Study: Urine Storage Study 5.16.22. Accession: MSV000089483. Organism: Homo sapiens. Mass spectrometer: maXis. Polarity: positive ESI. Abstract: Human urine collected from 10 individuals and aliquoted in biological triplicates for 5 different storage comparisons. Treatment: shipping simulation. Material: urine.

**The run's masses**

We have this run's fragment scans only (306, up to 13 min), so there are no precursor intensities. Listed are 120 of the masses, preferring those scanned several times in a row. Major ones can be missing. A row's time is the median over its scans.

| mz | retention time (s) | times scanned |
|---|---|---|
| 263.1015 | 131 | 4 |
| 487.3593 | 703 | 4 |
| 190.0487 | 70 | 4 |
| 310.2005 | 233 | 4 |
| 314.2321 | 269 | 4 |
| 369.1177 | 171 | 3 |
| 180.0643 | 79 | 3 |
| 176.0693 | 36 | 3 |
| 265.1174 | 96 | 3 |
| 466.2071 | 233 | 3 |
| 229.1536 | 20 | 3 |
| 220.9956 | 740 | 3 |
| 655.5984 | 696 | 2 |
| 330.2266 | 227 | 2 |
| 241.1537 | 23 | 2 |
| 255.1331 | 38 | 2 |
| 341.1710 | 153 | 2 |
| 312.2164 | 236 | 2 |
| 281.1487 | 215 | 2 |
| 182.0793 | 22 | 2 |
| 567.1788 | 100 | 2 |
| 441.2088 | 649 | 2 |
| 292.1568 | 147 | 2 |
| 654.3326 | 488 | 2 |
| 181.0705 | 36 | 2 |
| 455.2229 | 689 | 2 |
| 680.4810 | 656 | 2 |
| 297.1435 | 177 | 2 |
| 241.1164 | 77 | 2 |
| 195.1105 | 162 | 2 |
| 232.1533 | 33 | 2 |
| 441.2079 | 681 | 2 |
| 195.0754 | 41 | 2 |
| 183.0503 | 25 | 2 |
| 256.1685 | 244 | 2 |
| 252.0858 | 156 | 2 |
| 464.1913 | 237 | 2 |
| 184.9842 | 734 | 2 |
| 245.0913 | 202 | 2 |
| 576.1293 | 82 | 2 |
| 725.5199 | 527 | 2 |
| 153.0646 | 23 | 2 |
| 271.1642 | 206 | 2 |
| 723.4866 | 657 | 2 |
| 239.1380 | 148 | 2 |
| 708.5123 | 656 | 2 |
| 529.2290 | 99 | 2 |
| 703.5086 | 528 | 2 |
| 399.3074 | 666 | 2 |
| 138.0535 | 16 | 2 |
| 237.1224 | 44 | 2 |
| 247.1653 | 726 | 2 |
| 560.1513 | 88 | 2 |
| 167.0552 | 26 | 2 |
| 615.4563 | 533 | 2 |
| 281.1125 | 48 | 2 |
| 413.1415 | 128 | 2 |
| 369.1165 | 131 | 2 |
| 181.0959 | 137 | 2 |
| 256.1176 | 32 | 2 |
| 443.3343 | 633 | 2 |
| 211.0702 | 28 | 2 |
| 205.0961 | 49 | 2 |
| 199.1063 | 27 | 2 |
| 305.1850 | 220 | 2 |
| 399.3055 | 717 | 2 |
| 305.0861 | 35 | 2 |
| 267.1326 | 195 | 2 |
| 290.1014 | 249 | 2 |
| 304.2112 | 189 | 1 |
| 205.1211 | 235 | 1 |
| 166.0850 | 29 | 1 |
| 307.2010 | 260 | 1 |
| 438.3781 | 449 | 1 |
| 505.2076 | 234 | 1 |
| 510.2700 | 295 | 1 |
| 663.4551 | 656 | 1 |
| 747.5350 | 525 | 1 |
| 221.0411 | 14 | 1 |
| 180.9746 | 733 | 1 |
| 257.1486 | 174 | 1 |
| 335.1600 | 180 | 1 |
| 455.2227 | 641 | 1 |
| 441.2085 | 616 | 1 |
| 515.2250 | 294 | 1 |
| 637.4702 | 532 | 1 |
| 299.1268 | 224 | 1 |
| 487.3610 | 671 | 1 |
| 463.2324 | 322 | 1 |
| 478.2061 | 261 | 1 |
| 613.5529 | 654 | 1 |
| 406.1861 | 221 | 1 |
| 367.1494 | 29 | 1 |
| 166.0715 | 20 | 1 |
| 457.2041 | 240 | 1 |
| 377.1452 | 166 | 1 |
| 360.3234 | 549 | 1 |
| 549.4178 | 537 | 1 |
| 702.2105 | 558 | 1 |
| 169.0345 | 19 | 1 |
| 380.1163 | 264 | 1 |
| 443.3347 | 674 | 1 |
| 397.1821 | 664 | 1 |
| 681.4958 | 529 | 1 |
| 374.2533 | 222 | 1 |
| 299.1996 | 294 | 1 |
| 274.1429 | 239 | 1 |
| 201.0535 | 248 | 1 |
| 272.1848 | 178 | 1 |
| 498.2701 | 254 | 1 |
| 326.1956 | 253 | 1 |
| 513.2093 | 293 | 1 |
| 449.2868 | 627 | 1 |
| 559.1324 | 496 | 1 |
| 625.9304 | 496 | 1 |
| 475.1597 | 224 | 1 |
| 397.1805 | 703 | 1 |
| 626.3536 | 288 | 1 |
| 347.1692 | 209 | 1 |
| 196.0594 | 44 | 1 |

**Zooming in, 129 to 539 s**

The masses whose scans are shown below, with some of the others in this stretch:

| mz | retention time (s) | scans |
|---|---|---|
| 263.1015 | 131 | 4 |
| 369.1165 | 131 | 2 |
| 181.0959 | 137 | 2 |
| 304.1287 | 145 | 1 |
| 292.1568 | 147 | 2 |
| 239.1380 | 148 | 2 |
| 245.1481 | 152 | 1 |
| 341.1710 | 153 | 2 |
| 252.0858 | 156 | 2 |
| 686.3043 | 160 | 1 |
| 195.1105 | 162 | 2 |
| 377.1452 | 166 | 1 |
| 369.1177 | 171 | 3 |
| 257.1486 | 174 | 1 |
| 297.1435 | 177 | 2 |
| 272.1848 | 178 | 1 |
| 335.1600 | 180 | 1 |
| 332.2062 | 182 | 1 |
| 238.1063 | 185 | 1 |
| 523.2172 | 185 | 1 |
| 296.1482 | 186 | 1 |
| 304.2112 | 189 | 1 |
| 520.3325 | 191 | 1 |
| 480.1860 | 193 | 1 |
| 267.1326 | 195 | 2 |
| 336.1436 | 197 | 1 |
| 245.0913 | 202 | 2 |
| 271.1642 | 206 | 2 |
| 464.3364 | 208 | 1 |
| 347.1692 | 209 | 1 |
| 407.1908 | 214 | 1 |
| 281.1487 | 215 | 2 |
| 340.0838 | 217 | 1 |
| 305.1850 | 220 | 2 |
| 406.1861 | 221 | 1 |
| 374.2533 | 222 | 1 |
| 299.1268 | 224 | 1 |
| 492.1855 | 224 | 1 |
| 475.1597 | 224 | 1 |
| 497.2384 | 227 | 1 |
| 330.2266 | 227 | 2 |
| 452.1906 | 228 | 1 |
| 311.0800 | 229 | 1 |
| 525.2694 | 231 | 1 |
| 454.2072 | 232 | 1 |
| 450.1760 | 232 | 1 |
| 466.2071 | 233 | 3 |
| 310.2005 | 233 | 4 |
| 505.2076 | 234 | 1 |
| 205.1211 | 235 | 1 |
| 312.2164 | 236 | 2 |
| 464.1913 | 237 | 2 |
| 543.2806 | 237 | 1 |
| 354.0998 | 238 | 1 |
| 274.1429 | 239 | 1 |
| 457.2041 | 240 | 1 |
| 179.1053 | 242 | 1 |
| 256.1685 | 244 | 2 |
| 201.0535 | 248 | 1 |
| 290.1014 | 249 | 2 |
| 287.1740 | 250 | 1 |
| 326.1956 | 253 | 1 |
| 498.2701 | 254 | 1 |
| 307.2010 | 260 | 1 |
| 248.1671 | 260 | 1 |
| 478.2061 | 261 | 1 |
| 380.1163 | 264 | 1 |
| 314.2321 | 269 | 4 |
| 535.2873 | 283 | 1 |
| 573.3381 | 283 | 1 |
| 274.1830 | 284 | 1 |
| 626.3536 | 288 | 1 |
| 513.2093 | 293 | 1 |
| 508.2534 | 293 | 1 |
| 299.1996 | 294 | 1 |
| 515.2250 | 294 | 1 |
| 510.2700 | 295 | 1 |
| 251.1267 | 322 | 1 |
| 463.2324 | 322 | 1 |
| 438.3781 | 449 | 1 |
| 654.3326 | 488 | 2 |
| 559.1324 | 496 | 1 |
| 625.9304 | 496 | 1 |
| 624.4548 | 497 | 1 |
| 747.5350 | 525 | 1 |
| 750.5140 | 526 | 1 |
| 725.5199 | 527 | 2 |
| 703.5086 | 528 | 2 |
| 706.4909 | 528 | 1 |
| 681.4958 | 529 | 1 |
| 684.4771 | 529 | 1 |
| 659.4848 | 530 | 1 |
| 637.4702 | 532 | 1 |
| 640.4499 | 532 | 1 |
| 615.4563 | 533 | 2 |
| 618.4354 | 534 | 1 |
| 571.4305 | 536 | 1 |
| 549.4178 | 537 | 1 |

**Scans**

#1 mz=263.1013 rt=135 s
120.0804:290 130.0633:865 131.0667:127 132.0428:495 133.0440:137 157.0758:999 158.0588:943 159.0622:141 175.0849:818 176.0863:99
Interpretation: Ion C13H15N2O4+, likely [M+H]+ of C13H14N2O4; structure open. Estimated probability 0.97.
Peaks: 120.0804: C8H10N+; 130.0633: C9H8N+; 132.0428: C8H6NO+; 157.0758: C10H9N2+; 158.0588: C10H8NO+; 175.0849: C10H11N2O+

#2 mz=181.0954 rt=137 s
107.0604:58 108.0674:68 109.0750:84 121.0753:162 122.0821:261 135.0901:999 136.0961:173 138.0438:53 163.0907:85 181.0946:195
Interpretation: Ion formula C9H13N2O2+; adduct and structure open. Estimated probability 0.99.
Peaks: 107.0604: C6H7N2+; 109.0750: C6H9N2+; 121.0753: C7H9N2+; 135.0901: C8H11N2+; 181.0946: C9H13N2O2+ (precursor)

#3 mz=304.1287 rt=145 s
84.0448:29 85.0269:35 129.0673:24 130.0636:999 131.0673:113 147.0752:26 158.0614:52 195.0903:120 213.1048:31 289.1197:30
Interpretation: Ion C15H18N3O4+, likely [M+H]+ of C15H17N3O4; structure open. Estimated probability 0.97.
Peaks: 130.0636: C9H8N+; 195.0903: C13H11N2+
Possible structures for C15H17N3O4 [M+H]+ (probability): indol-3-ylacetylglutamine, NC(=O)CCC(NC(=O)Cc1c[nH]c2ccccc12)C(=O)O: 21%; NC(=O)C(CCC(=O)O)NC(=O)Cc1c[nH]c2ccccc12 (in silico): 3%; other: 76%

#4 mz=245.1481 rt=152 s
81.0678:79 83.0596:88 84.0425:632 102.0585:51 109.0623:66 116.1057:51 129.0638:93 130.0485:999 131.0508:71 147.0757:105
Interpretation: C11H20N2O4, [M+H]+, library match (level 2). SMILES C(CC(N)=O)C(NC(=O)CCCCC)C(=O)O.
Peaks: 83.0596: C4H7N2+; 84.0425: C4H6NO+; 116.1057: C6H14NO+ (piece *NC(=O)CCCCC); 129.0638: C5H9N2O2+; 130.0485: C5H8NO3+ (piece *C(CCC(N)=O)C(=O)O); 147.0757: C5H11N2O3+ (piece *NC(CCC(N)=O)C(=O)O)

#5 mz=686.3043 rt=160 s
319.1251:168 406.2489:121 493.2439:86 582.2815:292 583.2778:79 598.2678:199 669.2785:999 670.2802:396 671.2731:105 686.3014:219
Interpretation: Tentative formulas, best first: C38H44N3O9+, score 0.21. Losses from the precursor: NH3 to 669.2785.

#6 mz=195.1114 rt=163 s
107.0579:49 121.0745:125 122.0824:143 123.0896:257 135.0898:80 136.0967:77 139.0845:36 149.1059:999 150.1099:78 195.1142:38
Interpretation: Ion C10H15N2O2+, likely [M+H]+ of C10H14N2O2; structure open. Estimated probability 0.96.
Peaks: 107.0579: C6H7N2+; 121.0745: C7H9N2+; 123.0896: C7H11N2+; 135.0898: C8H11N2+; 149.1059: C9H13N2+
Possible structures for C10H14N2O2 [M+H]+ (probability): 4-(5,6-dimethylpyrazin-2-yl)butanoic acid, Cc1ncc(CCCC(=O)O)nc1C: 10%; Cc1cnc(C)c(CCCC(=O)O)n1 (in silico): 7%; Cc1cnc(CCCC(=O)O)c(C)n1 (in silico): 4%; other: 79%

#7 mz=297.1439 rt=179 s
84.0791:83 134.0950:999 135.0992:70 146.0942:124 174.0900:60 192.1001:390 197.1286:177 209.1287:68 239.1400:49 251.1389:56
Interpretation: Ion C14H21N2O5+, likely [M+H]+ of C14H20N2O5; structure open. Estimated probability 0.96.
Peaks: 84.0791: C5H10N+; 134.0950: C9H12N+; 146.0942: C10H12N+; 174.0900: C11H12NO+; 192.1001: C11H14NO2+; 197.1286: C10H17N2O2+; 209.1287: C11H17N2O2+; 251.1389: C13H19N2O3+
Possible structures for C14H20N2O5 [M+H]+ (probability): CC(=O)NC(CCCCn1cccc1C(=O)CO)C(=O)O (in silico): 11%; CC(=O)NC(CCCCn1c(C=O)ccc1CO)C(=O)O (in silico): 3%; other: 86%

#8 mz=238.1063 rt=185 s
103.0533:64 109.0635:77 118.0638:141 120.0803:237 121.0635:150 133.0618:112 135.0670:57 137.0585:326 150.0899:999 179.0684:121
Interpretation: Ion C12H16NO4+, likely [M+H]+ of C12H15NO4; structure open. Estimated probability 1.00.
Peaks: 103.0533: C8H7+; 109.0635: C7H9O+; 118.0638: C8H8N+; 120.0803: C8H10N+; 121.0635: C8H9O+; 133.0618: C9H9O+; 137.0585: C8H9O2+; 150.0899: C9H12NO+; 179.0684: C10H11O3+

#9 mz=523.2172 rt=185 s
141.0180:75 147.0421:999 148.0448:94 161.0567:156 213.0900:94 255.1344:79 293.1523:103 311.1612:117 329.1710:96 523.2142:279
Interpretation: Tentative composition C26H35O11+. Estimated probability 0.54.
Peaks: 141.0180: C6H5O4+; 147.0421: C9H7O2+; 161.0567: C10H9O2+; 213.0900: C14H13O2+; 255.1344: C17H19O2+; 293.1523: C20H21O2+; 311.1612: C20H23O3+; 329.1710: C20H25O4+; 523.2142: C26H35O11+ (precursor)

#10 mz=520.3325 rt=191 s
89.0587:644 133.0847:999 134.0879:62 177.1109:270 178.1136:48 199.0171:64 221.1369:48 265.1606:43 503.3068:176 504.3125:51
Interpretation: Formula C22H46O12, ion [M+NH4]+. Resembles undecaethylene glycol (OCCOCCOCCOCCOCCOCCOCCOCCOCCOCCOCCO) but not peak for peak; possibly an isomer.
Peaks: 89.0587: C4H9O2+; 133.0847: C6H13O3+; 177.1109: C8H17O4+; 221.1369: C10H21O5+; 503.3068: C22H47O12+

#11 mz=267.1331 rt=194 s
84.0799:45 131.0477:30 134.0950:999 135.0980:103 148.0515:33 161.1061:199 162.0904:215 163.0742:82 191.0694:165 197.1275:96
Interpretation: Tentative formulas, best first: C13H19N2O4+, score 0.72. Top candidate: [M+H]+ of C13H18N2O4. Assuming C13H19N2O4+: fragment formulas: 197.1275 C10H17N2O2+, 191.0694 C11H11O3+, 163.0742 C10H11O2+, 162.0904 C10H12NO+, 161.1061 C10H13N2+, 134.0950 C9H12N+, 84.0799 C5H10N+.

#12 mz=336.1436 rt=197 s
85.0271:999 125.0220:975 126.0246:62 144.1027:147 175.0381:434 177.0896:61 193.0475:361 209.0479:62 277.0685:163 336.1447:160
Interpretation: Ion formula C17H22NO6+; adduct and structure open. Estimated probability 0.94.
Peaks: 85.0271: C4H5O2+; 125.0220: C6H5O3+; 175.0381: C10H7O3+; 177.0896: C11H13O2+; 193.0475: C10H9O4+; 277.0685: C14H13O6+; 336.1447: C17H22NO6+ (precursor)

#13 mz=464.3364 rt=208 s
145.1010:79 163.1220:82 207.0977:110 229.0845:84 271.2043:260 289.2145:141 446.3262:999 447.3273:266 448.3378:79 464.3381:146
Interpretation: Tentative composition C27H46NO5+. Estimated probability 0.80.
Peaks: 145.1010: C11H13+; 207.0977: C12H15O3+; 229.0845: C14H13O3+; 271.2043: C19H27O+; 289.2145: C19H29O2+; 446.3262: C27H44NO4+; 464.3381: C27H46NO5+ (precursor)
Possible structures for C27H45NO5 [M+H]+ (probability): CC1CCC2N(C1)CC1C(C(O)CC3(O)C1CC1C3CC(O)C3CC(O)CCC31C)C2(C)O: 21%; other: 79%

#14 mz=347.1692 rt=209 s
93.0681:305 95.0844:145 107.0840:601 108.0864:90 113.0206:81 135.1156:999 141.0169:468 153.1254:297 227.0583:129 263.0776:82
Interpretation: Ion C16H27O8+, likely [M+H]+ of C16H26O8; structure open. Estimated probability 0.84.
Peaks: 93.0681: C7H9+; 95.0844: C7H11+; 107.0840: C8H11+; 113.0206: C5H5O3+; 135.1156: C10H15+; 141.0169: C6H5O4+; 153.1254: C10H17O+

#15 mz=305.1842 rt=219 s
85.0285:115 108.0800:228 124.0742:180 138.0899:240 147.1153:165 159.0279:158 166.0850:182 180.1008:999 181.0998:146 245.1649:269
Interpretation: Ion formula C17H25N2O3+; adduct and structure open. Estimated probability 0.98.
Peaks: 85.0285: C4H5O2+; 108.0800: C7H10N+; 124.0742: C7H10NO+; 138.0899: C8H12NO+; 147.1153: C11H15+; 166.0850: C9H12NO2+; 180.1008: C10H14NO2+; 181.0998: C14H13+; 245.1649: C15H21N2O+

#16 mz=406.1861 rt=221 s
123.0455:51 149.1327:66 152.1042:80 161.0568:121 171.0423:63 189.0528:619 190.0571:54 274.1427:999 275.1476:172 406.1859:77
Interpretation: Ion C21H28NO7+, likely [M+H]+ of C21H27NO7; structure open. Estimated probability 0.93.
Peaks: 149.1327: C11H17+; 152.1042: C9H14NO+; 161.0568: C10H9O2+; 171.0423: C11H7O2+; 189.0528: C11H9O3+; 274.1427: C16H20NO3+; 406.1859: C21H28NO7+ (precursor)
Possible structures for C21H27NO7 [M+H]+ (probability): O=C(C=CC=Cc1ccc(OC2OCC(O)C(O)C2O)c(O)c1)N1CCCCC1 (in silico): 9%; O=C(C=CC=Cc1ccc(O)c(OC2OCC(O)C(O)C2O)c1)N1CCCCC1 (in silico): 8%; other: 83%

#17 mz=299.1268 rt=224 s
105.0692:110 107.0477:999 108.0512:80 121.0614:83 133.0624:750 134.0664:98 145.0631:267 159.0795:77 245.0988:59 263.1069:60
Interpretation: Tentative: Enterolactone (C18H18O4, [M+H]+), O=C1OCC(Cc2cccc(O)c2)C1Cc1cccc(O)c1, or a close isomer.
Peaks: 105.0692: C8H9+; 107.0477: C7H7O+; 133.0624: C9H9O+; 145.0631: C10H9O+; 159.0795: C11H11O+; 263.1069: C18H15O2+

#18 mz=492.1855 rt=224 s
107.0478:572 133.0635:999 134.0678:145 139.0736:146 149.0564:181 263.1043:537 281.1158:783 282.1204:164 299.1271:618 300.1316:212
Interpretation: Tentatively Enterolactone 3''-glucuronide, O=C1OCC(Cc2cccc(OC3OC(C(=O)O)C(O)C(O)C3O)c2)C1Cc1cccc(O)c1 or a related isomer (C24H26O10, [M+NH4]+). Estimated probability 0.52.
Peaks: 107.0478: C7H7O+; 133.0635: C9H9O+; 139.0736: C8H11O2+; 149.0564: C9H9O2+; 263.1043: C18H15O2+; 281.1158: C18H17O3+; 299.1271: C18H19O4+
Possible structures for C24H26O10 [M+NH4]+ (probability): Enterolactone 3''-glucuronide, O=C1OCC(Cc2cccc(OC3OC(C(=O)O)C(O)C(O)C3O)c2)C1Cc1cccc(O)c1: 26%; Enterolactone 3'-glucuronide, O=C1OCC(Cc2cccc(O)c2)C1Cc1cccc(OC2OC(C(=O)O)C(O)C(O)C2O)c1: 24%; other: 50%

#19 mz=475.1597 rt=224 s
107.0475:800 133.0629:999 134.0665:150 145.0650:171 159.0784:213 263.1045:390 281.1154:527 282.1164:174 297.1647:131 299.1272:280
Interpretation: Appears at about the same time as scan 18, and together they fit one molecule, C24H26O10, as [M+NH4]+ there and [M+H]+ here. The ion is then C24H27O10+.
Peaks: 107.0475: C7H7O+; 133.0629: C9H9O+; 145.0650: C10H9O+; 159.0784: C11H11O+; 263.1045: C18H15O2+; 281.1154: C18H17O3+; 299.1272: C18H19O4+
Possible structures for C24H26O10 [M+H]+ (probability): Enterolactone 3''-glucuronide, O=C1OCC(Cc2cccc(OC3OC(C(=O)O)C(O)C(O)C3O)c2)C1Cc1cccc(O)c1: 36%; Enterolactone 3'-glucuronide, O=C1OCC(Cc2cccc(O)c2)C1Cc1cccc(OC2OC(C(=O)O)C(O)C(O)C2O)c1: 32%; other: 32%

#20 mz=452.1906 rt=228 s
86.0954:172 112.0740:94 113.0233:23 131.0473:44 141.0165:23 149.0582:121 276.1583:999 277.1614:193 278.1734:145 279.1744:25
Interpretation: Ion C22H30NO9+, likely [M+H]+ of C22H29NO9; structure open. Estimated probability 0.73.
Peaks: 86.0954: C5H12N+; 112.0740: C6H10NO+; 131.0473: C9H7O+; 149.0582: C9H9O2+; 276.1583: C16H22NO3+; 278.1734: C16H24NO3+

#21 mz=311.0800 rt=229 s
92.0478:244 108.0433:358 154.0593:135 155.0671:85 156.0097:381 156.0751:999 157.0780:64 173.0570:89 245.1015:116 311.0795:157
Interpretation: [M+H]+ of C12H14N4O4S, probably Sulfadimethoxine, COc1cc(NS(=O)(=O)c2ccc(N)cc2)nc(OC)n1. Estimated probability 0.79.
Peaks: 92.0478: C6H6N+ (piece *c1ccc(N)cc1); 108.0433: C6H6NO+; 154.0593: C6H8N3O2+ (piece *Nc1cc(OC)nc(OC)n1); 156.0097: C6H6NO2S+ (piece *S(=O)(=O)c1ccc(N)cc1); 156.0751: C6H10N3O2+ (piece *Nc1cc(OC)nc(OC)n1); 245.1015: C12H13N4O2+; 311.0795: C12H15N4O4S+ (precursor)
Possible structures for C12H14N4O4S [M+H]+ (probability): Sulfadimethoxine, COc1cc(NS(=O)(=O)c2ccc(N)cc2)nc(OC)n1: 79%; sulphamoprine, COc1cc(OC)nc(NS(=O)(=O)c2ccc(N)cc2)n1: 9%; Sulfadoxine, COc1ncnc(NS(=O)(=O)c2ccc(N)cc2)c1OC: 5%; other: 7%

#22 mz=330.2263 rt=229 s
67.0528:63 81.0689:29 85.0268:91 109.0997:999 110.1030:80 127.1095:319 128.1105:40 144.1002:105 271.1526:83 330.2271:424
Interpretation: Ion C17H32NO5+, likely [M+H]+ of C17H31NO5; structure open. Estimated probability 0.89.
Peaks: 67.0528: C5H7+; 85.0268: C4H5O2+; 109.0997: C8H13+; 127.1095: C8H15O+; 144.1002: C7H14NO2+; 271.1526: C14H23O5+; 330.2271: C17H32NO5+ (precursor)

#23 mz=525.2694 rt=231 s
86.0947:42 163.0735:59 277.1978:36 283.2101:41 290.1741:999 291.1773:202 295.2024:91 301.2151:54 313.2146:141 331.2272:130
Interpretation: Tentative composition C27H41O10+. A better scan would help confirm this.

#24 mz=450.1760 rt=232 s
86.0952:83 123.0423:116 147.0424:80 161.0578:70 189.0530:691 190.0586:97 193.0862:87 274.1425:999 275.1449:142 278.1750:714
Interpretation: Ion C22H28NO9+, likely [M+H]+ of C22H27NO9; structure open. A better scan would help confirm this. Estimated probability 0.89.
Peaks: 86.0952: C5H12N+; 123.0423: C7H7O2+; 147.0424: C9H7O2+; 161.0578: C10H9O2+; 189.0530: C11H9O3+; 274.1425: C16H20NO3+; 278.1750: C16H24NO3+
Possible structures for C22H27NO9 [M+H]+ (probability): O=C(O)C1OC(Oc2cc(C=CC=CC(=O)N3CCCCC3)ccc2O)C(O)C(O)C1O: 16%; O=C(O)C1OC(Oc2ccc(C=CC=CC(=O)N3CCCCC3)cc2O)C(O)C(O)C1O (in silico): 6%; other: 78%

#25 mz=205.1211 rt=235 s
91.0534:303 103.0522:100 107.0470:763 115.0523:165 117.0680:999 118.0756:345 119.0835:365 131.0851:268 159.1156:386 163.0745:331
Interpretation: Ion formula C13H17O2+; adduct and structure open. Estimated probability 0.92.
Peaks: 91.0534: C7H7+; 103.0522: C8H7+; 107.0470: C7H7O+; 115.0523: C9H7+; 117.0680: C9H9+; 119.0835: C9H11+; 131.0851: C10H11+; 159.1156: C12H15+; 163.0745: C10H11O2+

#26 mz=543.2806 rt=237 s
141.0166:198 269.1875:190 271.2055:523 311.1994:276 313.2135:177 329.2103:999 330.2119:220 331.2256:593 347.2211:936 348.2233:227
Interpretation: Ion C27H43O11+, likely [M+H]+ of C27H42O11; structure open. Estimated probability 0.74.
Peaks: 141.0166: C6H5O4+; 269.1875: C19H25O+; 271.2055: C19H27O+; 313.2135: C21H29O2+; 329.2103: C21H29O3+; 331.2256: C21H31O3+; 347.2211: C21H31O4+
Possible structures for C27H42O11 [M+H]+ (probability): Cortolone-3-glucuronide, CC12CC(OC3OC(C(=O)O)C(O)C(O)C3O)CCC1CCC1C2C(=O)CC2(C)C1CCC2(O)C(O)CO: 27%; CC12CCC(O)CC1CCC1C2C(O)CC2(C)C1CCC2(O)C(=O)COC1OC(C(=O)O)C(O)C(O)C1O: 10%; CC12CCC(OC3OC(C(=O)O)C(O)C(O)C3O)CC1CCC1C2C(=O)CC2(C)C1CCC2(O)C(O)CO: 9%; CC12CCC(O)CC1CCC1C2C(=O)CC2(C)C1CCC2(OC(=O)C(O)C(O)C(O)C(O)CO)C(=O)CO: 5%; other: 49%

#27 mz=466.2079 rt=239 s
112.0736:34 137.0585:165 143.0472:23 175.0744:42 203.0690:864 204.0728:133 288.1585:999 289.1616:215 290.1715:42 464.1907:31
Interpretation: Ion C23H32NO9+, likely [M+H]+ of C23H31NO9; structure open. Estimated probability 0.87. Likely class: Organooxygen compounds. A better scan would help confirm this.
Peaks: 137.0585: C8H9O2+; 175.0744: C11H11O2+; 203.0690: C12H11O3+; 288.1585: C17H22NO3+; 290.1715: C17H24NO3+
Possible structures for C23H31NO9 [M+H]+ (probability): COc1cc(CCC=CC(=O)N2CCCCC2)ccc1OC1OC(C(=O)O)C(O)C(O)C1O (in silico): 15%; other: 85%

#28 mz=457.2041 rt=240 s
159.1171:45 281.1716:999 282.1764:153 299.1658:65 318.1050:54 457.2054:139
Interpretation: Tentative composition C20H34NaO10+. A better scan would help confirm this. Estimated probability 0.72.
Peaks: 159.1171: C12H15+; 299.1658: C12H27O8+; 457.2054: C20H34NaO10+ (precursor)

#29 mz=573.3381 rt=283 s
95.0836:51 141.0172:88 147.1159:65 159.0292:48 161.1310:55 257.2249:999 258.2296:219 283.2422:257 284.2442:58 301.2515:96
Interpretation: Tentative formulas, best first: C33H49O8+, score 0.34.

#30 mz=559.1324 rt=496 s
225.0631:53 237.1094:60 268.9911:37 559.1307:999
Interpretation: Reads as siloxane background ion. A better scan would help confirm this. Estimated probability 0.93.

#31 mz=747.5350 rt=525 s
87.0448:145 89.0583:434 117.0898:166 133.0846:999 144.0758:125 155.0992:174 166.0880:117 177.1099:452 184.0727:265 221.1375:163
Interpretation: Fragments with one fitting formula: 89.0583 C4H9O2+, 87.0448 C4H7O2+. Often a marker: 89.0583 (polyethylene glycol unit); isomers are possible.

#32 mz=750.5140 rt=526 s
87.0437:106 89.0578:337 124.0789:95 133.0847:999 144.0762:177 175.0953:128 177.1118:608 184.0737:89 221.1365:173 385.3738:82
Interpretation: Fragments with one fitting formula: 89.0578 C4H9O2+, 87.0437 C4H7O2+. Often a marker: 89.0578 (polyethylene glycol unit); isomers are possible.

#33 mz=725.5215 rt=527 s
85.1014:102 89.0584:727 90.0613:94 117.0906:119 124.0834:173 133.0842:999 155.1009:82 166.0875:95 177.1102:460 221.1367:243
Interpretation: Fragments with one fitting formula: 89.0584 C4H9O2+, 85.1014 C6H13+. Often a marker: 89.0584 (polyethylene glycol unit); isomers are possible.

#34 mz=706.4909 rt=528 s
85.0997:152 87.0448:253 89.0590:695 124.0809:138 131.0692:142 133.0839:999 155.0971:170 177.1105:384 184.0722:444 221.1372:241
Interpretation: Fragments with one fitting formula: 89.0590 C4H9O2+, 87.0448 C4H7O2+, 85.0997 C6H13+. Often a marker: 89.0590 (polyethylene glycol unit); isomers are possible.

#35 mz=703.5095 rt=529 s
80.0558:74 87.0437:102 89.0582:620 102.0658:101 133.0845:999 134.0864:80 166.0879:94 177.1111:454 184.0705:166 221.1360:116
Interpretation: Fragments with one fitting formula: 89.0582 C4H9O2+, 87.0437 C4H7O2+. Often a marker: 89.0582 (polyethylene glycol unit); isomers are possible.

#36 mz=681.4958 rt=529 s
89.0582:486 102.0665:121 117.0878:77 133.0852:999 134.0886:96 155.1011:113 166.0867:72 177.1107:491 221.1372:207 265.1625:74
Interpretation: Fragments with one fitting formula: 89.0582 C4H9O2+. Often a marker: 89.0582 (polyethylene glycol unit); isomers are possible.

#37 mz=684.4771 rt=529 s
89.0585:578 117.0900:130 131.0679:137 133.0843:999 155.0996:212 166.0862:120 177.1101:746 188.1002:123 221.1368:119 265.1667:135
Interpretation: Fragments with one fitting formula: 89.0585 C4H9O2+. Often a marker: 89.0585 (polyethylene glycol unit); isomers are possible.

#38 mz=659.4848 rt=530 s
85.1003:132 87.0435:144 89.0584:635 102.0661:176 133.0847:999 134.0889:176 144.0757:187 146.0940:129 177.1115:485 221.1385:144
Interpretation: Fragments with one fitting formula: 89.0584 C4H9O2+, 87.0435 C4H7O2+, 85.1003 C6H13+. Often a marker: 89.0584 (polyethylene glycol unit); isomers are possible.

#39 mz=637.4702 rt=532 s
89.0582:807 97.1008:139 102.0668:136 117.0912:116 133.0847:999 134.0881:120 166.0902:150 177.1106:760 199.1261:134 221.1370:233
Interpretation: Fragments with one fitting formula: 97.1008 C7H13+, 89.0582 C4H9O2+. Often a marker: 89.0582 (polyethylene glycol unit); isomers are possible.

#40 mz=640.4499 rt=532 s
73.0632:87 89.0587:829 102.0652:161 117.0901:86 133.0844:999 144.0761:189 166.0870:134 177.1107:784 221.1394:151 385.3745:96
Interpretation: Fragments with one fitting formula: 89.0587 C4H9O2+. Often a marker: 89.0587 (polyethylene glycol unit); isomers are possible.

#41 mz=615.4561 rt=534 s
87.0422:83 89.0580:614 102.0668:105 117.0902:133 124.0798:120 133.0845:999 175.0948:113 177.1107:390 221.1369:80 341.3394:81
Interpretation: Tentative formulas, best first: C33H63N2O8+, score 0.21. Fragments with one fitting formula: 89.0580 C4H9O2+, 87.0422 C4H7O2+. Often a marker: 89.0580 (polyethylene glycol unit); isomers are possible.

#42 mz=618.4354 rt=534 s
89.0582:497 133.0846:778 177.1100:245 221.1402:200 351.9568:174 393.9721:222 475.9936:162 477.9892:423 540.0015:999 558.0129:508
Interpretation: Fragments with one fitting formula: 89.0582 C4H9O2+. Often a marker: 89.0582 (polyethylene glycol unit); isomers are possible.

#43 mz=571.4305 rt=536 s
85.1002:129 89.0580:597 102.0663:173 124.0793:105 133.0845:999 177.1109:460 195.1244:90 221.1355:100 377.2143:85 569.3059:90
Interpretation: Tentative formulas, best first: C31H59N2O7+, score 0.21. Fragments with one fitting formula: 89.0580 C4H9O2+, 85.1002 C6H13+. Often a marker: 89.0580 (polyethylene glycol unit); isomers are possible.

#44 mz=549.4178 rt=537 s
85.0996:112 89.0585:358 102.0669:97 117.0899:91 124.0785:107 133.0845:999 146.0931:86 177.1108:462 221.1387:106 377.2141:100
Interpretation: Fragments with one fitting formula: 89.0585 C4H9O2+, 85.0996 C6H13+. Often a marker: 89.0585 (polyethylene glycol unit); isomers are possible.

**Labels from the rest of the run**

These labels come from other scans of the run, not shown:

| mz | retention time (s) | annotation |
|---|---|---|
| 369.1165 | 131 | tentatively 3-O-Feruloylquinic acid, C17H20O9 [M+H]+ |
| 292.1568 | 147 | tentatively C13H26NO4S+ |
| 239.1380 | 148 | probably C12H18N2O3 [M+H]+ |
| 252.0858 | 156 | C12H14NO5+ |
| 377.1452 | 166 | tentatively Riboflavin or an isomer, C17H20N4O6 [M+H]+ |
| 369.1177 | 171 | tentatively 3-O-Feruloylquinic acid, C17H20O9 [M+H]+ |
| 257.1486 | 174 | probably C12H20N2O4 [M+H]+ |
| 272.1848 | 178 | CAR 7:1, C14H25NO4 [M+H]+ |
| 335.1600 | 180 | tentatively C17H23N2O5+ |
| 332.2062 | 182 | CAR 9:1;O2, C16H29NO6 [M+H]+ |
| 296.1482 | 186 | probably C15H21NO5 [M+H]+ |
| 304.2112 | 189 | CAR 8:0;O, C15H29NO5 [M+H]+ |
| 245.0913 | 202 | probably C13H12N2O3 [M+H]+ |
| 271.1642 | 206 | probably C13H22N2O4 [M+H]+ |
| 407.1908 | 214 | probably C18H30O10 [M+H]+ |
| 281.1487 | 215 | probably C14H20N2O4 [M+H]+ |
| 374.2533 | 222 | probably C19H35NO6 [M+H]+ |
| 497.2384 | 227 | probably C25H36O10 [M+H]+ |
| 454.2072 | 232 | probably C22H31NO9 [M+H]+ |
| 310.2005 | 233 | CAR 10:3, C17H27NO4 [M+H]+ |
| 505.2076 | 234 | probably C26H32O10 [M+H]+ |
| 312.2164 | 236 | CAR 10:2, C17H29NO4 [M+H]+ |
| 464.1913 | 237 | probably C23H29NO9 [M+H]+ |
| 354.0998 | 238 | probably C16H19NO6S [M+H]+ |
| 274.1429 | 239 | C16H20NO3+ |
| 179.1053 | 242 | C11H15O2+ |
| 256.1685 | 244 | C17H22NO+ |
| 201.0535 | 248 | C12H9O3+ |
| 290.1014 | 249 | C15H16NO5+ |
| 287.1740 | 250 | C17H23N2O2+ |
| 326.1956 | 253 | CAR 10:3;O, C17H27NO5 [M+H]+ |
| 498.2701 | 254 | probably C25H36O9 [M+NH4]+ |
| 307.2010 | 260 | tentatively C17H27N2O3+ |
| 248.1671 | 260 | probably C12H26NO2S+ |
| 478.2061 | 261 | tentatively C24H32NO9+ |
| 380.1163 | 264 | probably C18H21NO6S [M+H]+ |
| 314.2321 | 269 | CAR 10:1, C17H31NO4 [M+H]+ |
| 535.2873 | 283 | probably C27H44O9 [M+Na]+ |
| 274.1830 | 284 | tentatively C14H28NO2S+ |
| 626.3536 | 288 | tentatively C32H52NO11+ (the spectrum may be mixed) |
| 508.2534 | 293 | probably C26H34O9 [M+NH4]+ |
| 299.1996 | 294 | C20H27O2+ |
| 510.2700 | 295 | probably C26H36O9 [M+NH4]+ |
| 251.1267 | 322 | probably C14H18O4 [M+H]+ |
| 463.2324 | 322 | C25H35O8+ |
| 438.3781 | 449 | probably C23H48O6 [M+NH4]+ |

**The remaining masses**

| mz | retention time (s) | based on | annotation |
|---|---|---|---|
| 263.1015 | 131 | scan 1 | probably C13H14N2O4 [M+H]+ |
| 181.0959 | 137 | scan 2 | C9H13N2O2+ |
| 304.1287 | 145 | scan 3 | probably C15H17N3O4 [M+H]+ |
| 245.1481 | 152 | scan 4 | putatively CCCCCC(=O)NC(CCC(N)=O)C(=O)O, C11H20N2O4 [M+H]+ |
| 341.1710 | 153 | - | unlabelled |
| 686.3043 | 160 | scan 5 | unlabelled |
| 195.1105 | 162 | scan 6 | probably C10H14N2O2 [M+H]+ |
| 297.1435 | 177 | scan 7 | probably C14H20N2O5 [M+H]+ |
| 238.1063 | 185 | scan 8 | probably C12H15NO4 [M+H]+ |
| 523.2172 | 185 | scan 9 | tentatively C26H35O11+ |
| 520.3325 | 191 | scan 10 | tentatively undecaethylene glycol or an isomer, C22H46O12 [M+NH4]+, usually a lab contaminant |
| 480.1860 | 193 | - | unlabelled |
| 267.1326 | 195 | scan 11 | unlabelled |
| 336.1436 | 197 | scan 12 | C17H22NO6+ |
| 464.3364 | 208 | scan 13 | tentatively C27H46NO5+ |
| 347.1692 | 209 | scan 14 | probably C16H26O8 [M+H]+ |
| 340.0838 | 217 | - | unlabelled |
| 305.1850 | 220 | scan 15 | C17H25N2O3+ |
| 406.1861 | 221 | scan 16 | probably C21H27NO7 [M+H]+ |
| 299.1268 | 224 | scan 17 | tentatively Enterolactone or an isomer, C18H18O4 [M+H]+ |
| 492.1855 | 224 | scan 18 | tentatively Enterolactone 3''-glucuronide or an isomer, C24H26O10 [M+NH4]+ |
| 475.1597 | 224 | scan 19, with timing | probably [M+H]+ of the molecule that gives 492.1855 (tentatively Enterolactone 3''-glucuronide or an isomer) |
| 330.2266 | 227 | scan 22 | probably C17H31NO5 [M+H]+ |
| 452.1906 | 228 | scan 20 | probably C22H29NO9 [M+H]+ |
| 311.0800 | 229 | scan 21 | likely Sulfadimethoxine, C12H14N4O4S [M+H]+, often an added standard |
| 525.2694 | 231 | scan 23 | tentatively C27H41O10+ |
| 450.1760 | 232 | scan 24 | probably C22H27NO9 [M+H]+ |
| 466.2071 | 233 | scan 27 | probably C23H31NO9 [M+H]+ |
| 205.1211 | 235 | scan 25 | C13H17O2+ |
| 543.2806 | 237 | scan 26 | probably C27H42O11 [M+H]+ |
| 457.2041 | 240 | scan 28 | tentatively C20H34NaO10+ |
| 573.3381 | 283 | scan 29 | unlabelled |
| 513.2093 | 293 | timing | probably [M+Na]+ of the molecule that gives 508.2534 (C26H34O9) |
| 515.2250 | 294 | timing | probably [M+Na]+ of the molecule that gives 510.2700 (C26H36O9) |
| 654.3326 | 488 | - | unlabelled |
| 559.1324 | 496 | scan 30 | probably a siloxane background ion |
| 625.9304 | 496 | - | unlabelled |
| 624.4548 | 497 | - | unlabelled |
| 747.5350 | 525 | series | probably a PEG-type polymer or detergent, one of a series with steps of C2H4O |
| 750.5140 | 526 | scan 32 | unlabelled |
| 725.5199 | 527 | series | probably a PEG-type polymer or detergent, one of a series with steps of C2H4O |
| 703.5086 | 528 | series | probably a PEG-type polymer or detergent, one of a series with steps of C2H4O |
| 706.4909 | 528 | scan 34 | unlabelled |
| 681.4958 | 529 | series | probably a PEG-type polymer or detergent, one of a series with steps of C2H4O |
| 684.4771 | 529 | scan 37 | unlabelled |
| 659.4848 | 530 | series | probably a PEG-type polymer or detergent, one of a series with steps of C2H4O |
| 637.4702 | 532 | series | probably a PEG-type polymer or detergent, one of a series with steps of C2H4O |
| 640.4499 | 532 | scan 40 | unlabelled |
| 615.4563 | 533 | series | probably a PEG-type polymer or detergent, one of a series with steps of C2H4O |
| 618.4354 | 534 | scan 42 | unlabelled |
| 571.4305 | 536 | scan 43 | unlabelled |
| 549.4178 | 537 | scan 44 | unlabelled |

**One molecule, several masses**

- At 224 s, 2 masses probably come from one molecule, tentatively Enterolactone 3''-glucuronide or an isomer (C24H26O10): 492.1855 [M+NH4]+ and 475.1597 [M+H]+.
- At 293 s, 2 masses probably come from one molecule, C26H34O9: 508.2534 [M+NH4]+ and 513.2093 [M+Na]+.
- At 295 s, 2 masses probably come from one molecule, C26H36O9: 510.2700 [M+NH4]+ and 515.2250 [M+Na]+.